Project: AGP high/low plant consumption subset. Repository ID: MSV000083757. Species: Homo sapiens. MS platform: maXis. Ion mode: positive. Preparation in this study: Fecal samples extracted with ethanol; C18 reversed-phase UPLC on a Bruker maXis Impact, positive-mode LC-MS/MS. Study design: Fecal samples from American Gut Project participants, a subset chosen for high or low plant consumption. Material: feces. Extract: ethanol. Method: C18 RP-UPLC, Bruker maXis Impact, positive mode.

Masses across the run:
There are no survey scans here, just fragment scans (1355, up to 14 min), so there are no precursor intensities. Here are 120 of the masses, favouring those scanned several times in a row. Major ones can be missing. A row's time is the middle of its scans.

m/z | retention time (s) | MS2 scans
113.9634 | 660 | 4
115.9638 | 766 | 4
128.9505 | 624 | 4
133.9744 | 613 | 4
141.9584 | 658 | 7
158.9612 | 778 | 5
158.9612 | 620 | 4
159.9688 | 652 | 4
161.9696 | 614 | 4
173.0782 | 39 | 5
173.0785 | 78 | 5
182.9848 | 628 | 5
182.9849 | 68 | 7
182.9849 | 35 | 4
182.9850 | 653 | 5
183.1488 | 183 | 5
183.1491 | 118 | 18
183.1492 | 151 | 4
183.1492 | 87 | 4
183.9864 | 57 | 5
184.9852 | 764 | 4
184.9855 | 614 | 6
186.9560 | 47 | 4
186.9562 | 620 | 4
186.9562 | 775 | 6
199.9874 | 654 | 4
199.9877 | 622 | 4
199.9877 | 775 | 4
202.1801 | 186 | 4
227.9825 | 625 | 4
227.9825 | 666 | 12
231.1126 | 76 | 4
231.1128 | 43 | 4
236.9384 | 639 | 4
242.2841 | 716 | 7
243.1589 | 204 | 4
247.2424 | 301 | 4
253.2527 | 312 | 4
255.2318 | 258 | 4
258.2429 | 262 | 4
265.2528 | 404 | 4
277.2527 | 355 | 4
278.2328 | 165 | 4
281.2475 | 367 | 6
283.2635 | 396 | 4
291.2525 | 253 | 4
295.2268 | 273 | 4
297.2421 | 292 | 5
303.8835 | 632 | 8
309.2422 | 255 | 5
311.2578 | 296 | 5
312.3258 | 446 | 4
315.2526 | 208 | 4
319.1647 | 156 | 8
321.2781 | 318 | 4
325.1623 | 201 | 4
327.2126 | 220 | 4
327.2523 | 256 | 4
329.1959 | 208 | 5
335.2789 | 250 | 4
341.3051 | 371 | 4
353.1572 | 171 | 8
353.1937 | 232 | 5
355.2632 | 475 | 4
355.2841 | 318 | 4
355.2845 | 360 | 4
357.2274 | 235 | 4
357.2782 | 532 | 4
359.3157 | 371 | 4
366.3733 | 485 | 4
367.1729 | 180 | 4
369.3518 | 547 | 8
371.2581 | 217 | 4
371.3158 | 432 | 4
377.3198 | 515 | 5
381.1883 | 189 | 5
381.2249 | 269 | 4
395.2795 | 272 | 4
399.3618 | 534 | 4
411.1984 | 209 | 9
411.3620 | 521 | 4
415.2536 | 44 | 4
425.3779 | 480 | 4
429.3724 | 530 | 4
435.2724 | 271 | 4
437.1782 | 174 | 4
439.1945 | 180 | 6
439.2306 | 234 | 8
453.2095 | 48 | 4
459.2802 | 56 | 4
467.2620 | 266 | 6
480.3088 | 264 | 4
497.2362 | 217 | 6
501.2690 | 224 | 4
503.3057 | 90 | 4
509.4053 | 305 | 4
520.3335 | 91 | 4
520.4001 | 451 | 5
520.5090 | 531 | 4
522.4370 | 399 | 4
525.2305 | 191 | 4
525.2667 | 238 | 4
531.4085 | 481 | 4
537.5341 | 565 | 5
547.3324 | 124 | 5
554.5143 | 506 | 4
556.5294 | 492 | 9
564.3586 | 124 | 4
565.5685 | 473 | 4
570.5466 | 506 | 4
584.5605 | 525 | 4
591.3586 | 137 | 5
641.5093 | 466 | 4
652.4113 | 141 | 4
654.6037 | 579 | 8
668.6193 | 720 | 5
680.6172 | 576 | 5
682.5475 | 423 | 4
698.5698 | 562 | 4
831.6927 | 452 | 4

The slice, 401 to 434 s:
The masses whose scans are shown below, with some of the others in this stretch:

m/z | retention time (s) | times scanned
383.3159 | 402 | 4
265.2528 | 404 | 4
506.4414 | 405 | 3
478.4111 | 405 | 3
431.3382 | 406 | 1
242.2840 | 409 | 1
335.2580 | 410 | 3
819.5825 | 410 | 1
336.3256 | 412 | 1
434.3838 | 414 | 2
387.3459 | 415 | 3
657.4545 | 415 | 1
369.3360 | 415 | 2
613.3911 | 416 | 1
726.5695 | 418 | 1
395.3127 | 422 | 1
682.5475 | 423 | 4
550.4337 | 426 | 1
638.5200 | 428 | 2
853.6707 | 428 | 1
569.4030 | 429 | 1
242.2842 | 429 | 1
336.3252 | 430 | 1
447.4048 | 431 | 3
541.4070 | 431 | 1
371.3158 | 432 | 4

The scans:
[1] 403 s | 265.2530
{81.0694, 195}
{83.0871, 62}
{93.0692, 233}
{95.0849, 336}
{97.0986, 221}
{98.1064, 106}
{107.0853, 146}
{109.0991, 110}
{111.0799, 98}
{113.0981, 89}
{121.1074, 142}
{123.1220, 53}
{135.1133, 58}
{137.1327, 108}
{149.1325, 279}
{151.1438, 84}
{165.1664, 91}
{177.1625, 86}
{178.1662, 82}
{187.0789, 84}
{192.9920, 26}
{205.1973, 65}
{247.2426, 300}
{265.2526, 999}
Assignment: Likely formula C18H32O ([M+H]+, ion C18H33O+). A better scan would help confirm this. Confidence 0.74.
Fragment ions:
- m/z 81.0694 C6H9+
- m/z 93.0692 C7H9+
- m/z 95.0849 C7H11+
- m/z 107.0853 C8H11+
- m/z 111.0799 C7H11O+
- m/z 137.1327 C10H17+
- m/z 149.1325 C11H17+
- m/z 177.1625 C13H21+ (C5H12O lost)
- m/z 247.2426 C18H31+ (H2O lost)
- m/z 265.2526 C18H33O+ precursor

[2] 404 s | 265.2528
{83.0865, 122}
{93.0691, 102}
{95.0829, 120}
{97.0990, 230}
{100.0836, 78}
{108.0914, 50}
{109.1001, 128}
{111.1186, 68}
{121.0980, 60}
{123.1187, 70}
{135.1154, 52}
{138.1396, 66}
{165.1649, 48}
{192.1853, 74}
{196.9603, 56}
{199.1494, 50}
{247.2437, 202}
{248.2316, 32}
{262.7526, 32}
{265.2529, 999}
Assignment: Likely formula C18H32O ([M+H]+, ion C18H33O+).

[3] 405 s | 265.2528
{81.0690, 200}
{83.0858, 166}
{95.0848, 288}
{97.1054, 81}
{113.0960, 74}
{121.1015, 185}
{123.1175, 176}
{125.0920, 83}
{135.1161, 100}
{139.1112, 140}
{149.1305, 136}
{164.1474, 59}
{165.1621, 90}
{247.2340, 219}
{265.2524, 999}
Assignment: Likely formula C18H32O ([M+H]+, ion C18H33O+). Confidence 0.86.
Fragment ions:
- m/z 81.0690 C6H9+
- m/z 83.0858 C6H11+
- m/z 95.0848 C7H11+
- m/z 113.0960 C7H13O+
- m/z 121.1015 C9H13+
- m/z 123.1175 C9H15+
- m/z 135.1161 C10H15+
- m/z 139.1112 C9H15O+
- m/z 265.2524 C18H33O+ precursor

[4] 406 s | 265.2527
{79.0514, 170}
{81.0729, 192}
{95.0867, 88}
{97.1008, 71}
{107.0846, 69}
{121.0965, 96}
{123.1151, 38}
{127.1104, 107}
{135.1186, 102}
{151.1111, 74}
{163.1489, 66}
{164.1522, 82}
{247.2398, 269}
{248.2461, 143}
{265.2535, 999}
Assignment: Composition C18H33O+; not identified further.

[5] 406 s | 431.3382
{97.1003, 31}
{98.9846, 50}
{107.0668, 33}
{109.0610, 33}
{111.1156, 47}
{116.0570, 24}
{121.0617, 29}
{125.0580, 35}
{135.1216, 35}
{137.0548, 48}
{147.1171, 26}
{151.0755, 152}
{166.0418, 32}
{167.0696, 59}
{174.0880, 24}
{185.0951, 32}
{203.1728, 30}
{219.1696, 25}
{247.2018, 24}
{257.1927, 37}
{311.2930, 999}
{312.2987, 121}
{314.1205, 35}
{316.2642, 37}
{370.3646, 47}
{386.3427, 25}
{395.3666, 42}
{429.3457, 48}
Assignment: Small ions: 151.0755 C9H11O2+. Ranked ion formulas (unconfirmed): C24H47O6+ 0.11.

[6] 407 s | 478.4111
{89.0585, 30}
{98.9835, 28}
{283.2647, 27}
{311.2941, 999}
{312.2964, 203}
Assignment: Composition C26H56NO6+; not identified further. Much of the strong signal is not assigned to this ion.

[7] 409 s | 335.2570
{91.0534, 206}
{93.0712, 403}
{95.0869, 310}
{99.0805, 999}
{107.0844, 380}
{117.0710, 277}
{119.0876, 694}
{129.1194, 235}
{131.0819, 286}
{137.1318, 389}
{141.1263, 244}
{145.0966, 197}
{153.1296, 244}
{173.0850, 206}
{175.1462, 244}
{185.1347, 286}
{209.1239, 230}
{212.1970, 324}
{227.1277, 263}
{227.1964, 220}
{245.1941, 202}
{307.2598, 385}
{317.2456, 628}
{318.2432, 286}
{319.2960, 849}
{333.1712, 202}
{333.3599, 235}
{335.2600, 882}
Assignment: Losses from the precursor: H2O to 317.2456. Small ions: 137.1318 C10H17+, 99.0805 C6H11O+, 91.0534 C7H7+.

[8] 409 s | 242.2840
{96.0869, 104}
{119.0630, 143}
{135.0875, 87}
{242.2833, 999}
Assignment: Composition C16H36N+; not identified further.

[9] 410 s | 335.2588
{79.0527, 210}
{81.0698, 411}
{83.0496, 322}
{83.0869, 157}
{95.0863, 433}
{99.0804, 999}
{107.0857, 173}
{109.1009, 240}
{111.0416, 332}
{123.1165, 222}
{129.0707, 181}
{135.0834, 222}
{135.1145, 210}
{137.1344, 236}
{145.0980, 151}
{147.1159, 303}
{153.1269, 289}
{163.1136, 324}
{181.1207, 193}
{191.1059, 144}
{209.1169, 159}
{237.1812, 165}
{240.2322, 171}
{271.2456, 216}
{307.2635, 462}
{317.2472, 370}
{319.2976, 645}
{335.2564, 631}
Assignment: Best ion formula, uncertain: C21H35O3+.

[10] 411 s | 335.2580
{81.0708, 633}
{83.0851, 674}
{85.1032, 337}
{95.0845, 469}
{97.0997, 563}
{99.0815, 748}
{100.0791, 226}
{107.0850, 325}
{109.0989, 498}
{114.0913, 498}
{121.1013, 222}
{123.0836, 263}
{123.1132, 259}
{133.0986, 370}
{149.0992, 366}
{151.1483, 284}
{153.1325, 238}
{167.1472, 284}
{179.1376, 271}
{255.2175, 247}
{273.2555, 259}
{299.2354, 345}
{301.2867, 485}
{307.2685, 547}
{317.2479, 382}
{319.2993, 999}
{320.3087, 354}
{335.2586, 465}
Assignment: Composition C21H35O3+; not identified further. Much of the strong signal is not assigned to this ion.

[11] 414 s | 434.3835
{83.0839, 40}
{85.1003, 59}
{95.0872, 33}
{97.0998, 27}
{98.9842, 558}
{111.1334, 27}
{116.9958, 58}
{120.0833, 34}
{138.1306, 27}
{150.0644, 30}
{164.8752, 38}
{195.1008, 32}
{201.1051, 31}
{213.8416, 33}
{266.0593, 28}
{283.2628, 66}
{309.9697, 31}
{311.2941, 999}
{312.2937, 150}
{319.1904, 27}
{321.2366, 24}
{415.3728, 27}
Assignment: Composition C24H52NO5+; not identified further. Much of the strong signal is not assigned to this ion.

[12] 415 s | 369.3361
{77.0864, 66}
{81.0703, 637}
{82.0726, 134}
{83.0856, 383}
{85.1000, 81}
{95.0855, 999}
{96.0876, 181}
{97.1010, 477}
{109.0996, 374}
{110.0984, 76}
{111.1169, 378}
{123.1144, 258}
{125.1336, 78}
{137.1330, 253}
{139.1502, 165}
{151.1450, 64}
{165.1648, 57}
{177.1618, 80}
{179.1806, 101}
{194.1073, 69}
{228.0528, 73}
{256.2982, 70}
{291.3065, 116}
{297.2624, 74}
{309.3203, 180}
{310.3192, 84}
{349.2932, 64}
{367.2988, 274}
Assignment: Likely formula C23H44O3 ([M+H]+, ion C23H45O3+). A better scan would help confirm this. Confidence 0.74.
Fragment ions:
- m/z 81.0703 C6H9+
- m/z 83.0856 C6H11+
- m/z 95.0855 C7H11+
- m/z 97.1010 C7H13+
- m/z 111.1169 C8H15+
- m/z 137.1330 C10H17+

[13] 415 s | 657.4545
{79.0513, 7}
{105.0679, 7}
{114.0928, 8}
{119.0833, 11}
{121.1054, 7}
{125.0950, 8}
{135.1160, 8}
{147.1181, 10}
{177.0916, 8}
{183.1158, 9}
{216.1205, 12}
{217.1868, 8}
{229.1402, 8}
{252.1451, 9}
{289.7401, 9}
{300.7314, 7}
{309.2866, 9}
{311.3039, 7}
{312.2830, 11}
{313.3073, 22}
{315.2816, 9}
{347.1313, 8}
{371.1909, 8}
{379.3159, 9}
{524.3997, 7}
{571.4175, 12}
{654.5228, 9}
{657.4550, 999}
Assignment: Best ion formula, uncertain: C34H66NaO10+. This ion alone may not settle the call.

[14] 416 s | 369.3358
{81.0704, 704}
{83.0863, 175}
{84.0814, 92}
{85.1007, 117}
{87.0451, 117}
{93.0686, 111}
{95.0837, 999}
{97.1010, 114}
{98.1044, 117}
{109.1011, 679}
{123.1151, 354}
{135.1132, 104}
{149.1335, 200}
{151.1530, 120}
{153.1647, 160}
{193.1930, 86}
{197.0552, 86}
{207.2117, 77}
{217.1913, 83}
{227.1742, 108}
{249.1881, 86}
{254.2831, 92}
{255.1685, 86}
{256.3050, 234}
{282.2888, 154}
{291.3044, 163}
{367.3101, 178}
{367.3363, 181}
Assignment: Likely formula C23H44O3 ([M+H]+, ion C23H45O3+).

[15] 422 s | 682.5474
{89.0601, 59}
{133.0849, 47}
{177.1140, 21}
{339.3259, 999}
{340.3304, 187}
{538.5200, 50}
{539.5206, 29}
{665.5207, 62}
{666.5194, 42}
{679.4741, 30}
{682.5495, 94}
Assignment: Likely formula C36H72O10 ([M+NH4]+, ion C36H76NO10+). Confidence 0.87.
Possible structures for C36H72O10 [M+NH4]+ (probability):
- CCCCCCCCCCCCCCCCCCCC(=O)OCCOCCOCCOCCOCCOCCOCCOCCO (in silico): 0.18
- CCCCCCCCC=CCCCCCCCCOCCOCCOCCOCCOCCOCCOCCOCCOCCO: 0.05
- other: 0.77
Fragment ions:
- m/z 339.3259 C22H43O2+
- m/z 538.5200 C34H68NO3+
- m/z 665.5207 C36H73O10+ (NH3 lost)
- m/z 682.5495 C36H76NO10+ precursor

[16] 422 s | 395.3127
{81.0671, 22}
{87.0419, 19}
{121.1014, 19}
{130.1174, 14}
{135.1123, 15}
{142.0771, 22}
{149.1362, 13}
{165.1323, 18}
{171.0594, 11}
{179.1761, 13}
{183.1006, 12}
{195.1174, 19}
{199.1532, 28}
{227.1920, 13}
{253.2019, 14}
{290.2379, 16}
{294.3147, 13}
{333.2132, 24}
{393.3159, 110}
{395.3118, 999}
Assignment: Composition C22H44NaO4+; not identified further. This ion alone may not settle the call.

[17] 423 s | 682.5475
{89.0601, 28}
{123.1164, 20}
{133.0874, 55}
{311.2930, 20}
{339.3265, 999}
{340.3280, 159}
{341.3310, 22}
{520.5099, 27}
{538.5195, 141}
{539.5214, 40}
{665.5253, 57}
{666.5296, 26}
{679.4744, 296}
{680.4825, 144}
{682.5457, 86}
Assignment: Best ion formula, uncertain: C36H76NO10+. This ion alone may not settle the call. Confidence 0.50.
Fragment ions:
- m/z 339.3265 C22H43O2+
- m/z 538.5195 C34H68NO3+
- m/z 682.5457 C36H76NO10+ precursor

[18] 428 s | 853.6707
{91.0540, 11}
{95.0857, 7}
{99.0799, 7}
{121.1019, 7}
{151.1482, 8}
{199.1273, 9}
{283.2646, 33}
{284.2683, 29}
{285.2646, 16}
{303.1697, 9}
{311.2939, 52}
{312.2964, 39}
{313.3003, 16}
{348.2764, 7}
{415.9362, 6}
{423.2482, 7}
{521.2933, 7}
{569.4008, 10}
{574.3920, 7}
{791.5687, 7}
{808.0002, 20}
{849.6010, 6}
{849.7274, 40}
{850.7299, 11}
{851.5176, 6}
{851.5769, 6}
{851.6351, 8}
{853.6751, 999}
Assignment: Small ions: 151.1482 C11H19+, 95.0857 C7H11+, 91.0540 C7H7+.

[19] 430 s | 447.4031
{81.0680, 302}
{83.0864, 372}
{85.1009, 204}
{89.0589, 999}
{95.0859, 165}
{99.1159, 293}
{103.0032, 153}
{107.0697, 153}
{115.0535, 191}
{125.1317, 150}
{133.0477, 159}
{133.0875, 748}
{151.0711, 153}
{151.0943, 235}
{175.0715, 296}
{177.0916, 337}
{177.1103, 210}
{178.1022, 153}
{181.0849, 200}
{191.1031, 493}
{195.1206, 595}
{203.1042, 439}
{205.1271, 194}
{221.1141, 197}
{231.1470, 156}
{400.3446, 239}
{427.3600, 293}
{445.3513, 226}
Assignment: Small ions: 125.1317 C9H17+, 115.0535 C9H7+, 107.0697 C4H11O3+, 95.0859 C7H11+, 89.0589 C4H9O2+, 85.1009 C6H13+.

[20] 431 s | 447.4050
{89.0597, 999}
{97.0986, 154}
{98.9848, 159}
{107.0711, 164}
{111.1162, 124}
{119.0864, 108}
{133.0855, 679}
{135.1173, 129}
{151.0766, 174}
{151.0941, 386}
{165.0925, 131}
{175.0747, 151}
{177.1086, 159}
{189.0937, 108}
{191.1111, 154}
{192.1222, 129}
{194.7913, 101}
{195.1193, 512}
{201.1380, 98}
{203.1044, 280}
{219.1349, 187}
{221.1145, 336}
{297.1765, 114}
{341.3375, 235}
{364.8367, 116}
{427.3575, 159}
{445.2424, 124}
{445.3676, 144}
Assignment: Best ion formula, uncertain: C26H55O5+. A better scan would help confirm this. Much of the strong signal is not assigned to this ion.

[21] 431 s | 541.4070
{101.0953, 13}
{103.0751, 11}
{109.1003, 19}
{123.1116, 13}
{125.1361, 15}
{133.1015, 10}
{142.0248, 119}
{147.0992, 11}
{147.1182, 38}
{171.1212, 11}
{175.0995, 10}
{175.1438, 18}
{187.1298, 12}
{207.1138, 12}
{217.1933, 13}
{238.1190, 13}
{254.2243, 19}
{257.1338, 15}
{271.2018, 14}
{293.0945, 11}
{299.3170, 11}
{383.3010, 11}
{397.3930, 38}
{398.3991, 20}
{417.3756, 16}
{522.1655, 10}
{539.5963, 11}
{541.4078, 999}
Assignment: Small ions: 133.1015 C10H13+, 109.1003 C8H13+, 103.0751 C5H11O2+.

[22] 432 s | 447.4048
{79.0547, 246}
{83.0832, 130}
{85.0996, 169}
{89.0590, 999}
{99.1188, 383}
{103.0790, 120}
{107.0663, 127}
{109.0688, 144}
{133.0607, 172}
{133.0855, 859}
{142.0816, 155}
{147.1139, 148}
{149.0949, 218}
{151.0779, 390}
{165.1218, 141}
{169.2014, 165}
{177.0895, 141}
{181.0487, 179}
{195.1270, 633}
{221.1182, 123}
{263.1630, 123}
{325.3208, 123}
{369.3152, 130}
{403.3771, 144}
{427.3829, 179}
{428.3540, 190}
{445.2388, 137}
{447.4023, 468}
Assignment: Composition C26H55O5+; not identified further. A better scan would help confirm this. Much of the strong signal is not assigned to this ion.

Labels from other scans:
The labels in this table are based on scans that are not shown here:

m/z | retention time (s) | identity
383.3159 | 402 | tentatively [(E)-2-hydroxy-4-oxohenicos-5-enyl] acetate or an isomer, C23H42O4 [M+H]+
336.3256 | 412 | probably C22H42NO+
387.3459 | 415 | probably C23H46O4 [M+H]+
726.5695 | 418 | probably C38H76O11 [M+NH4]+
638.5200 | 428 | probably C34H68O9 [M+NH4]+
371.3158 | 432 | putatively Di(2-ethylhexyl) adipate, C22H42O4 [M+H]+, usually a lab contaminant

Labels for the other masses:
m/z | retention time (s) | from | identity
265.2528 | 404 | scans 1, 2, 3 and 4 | probably C18H32O [M+H]+
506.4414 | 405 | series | likely a PEG-type polymer or detergent, in a series with steps of C2H4O
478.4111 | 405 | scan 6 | probably C26H56NO6+ (the spectrum may be mixed)
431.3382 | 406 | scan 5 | unassigned
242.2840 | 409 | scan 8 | probably C16H36N+
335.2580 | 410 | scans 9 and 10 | tentatively C21H35O3+
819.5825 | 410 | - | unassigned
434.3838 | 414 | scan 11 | probably C24H52NO5+ (the spectrum may be mixed)
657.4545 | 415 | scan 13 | tentatively C34H66NaO10+
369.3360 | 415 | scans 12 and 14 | probably C23H44O3 [M+H]+
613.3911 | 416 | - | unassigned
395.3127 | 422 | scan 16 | probably C22H44NaO4+
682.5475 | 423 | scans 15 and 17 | probably C36H72O10 [M+NH4]+
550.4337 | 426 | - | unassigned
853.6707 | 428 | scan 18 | unassigned
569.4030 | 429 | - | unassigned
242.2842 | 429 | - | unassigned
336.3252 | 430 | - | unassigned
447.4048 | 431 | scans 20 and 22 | tentatively C26H55O5+ (the spectrum may be mixed)
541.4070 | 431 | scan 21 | unassigned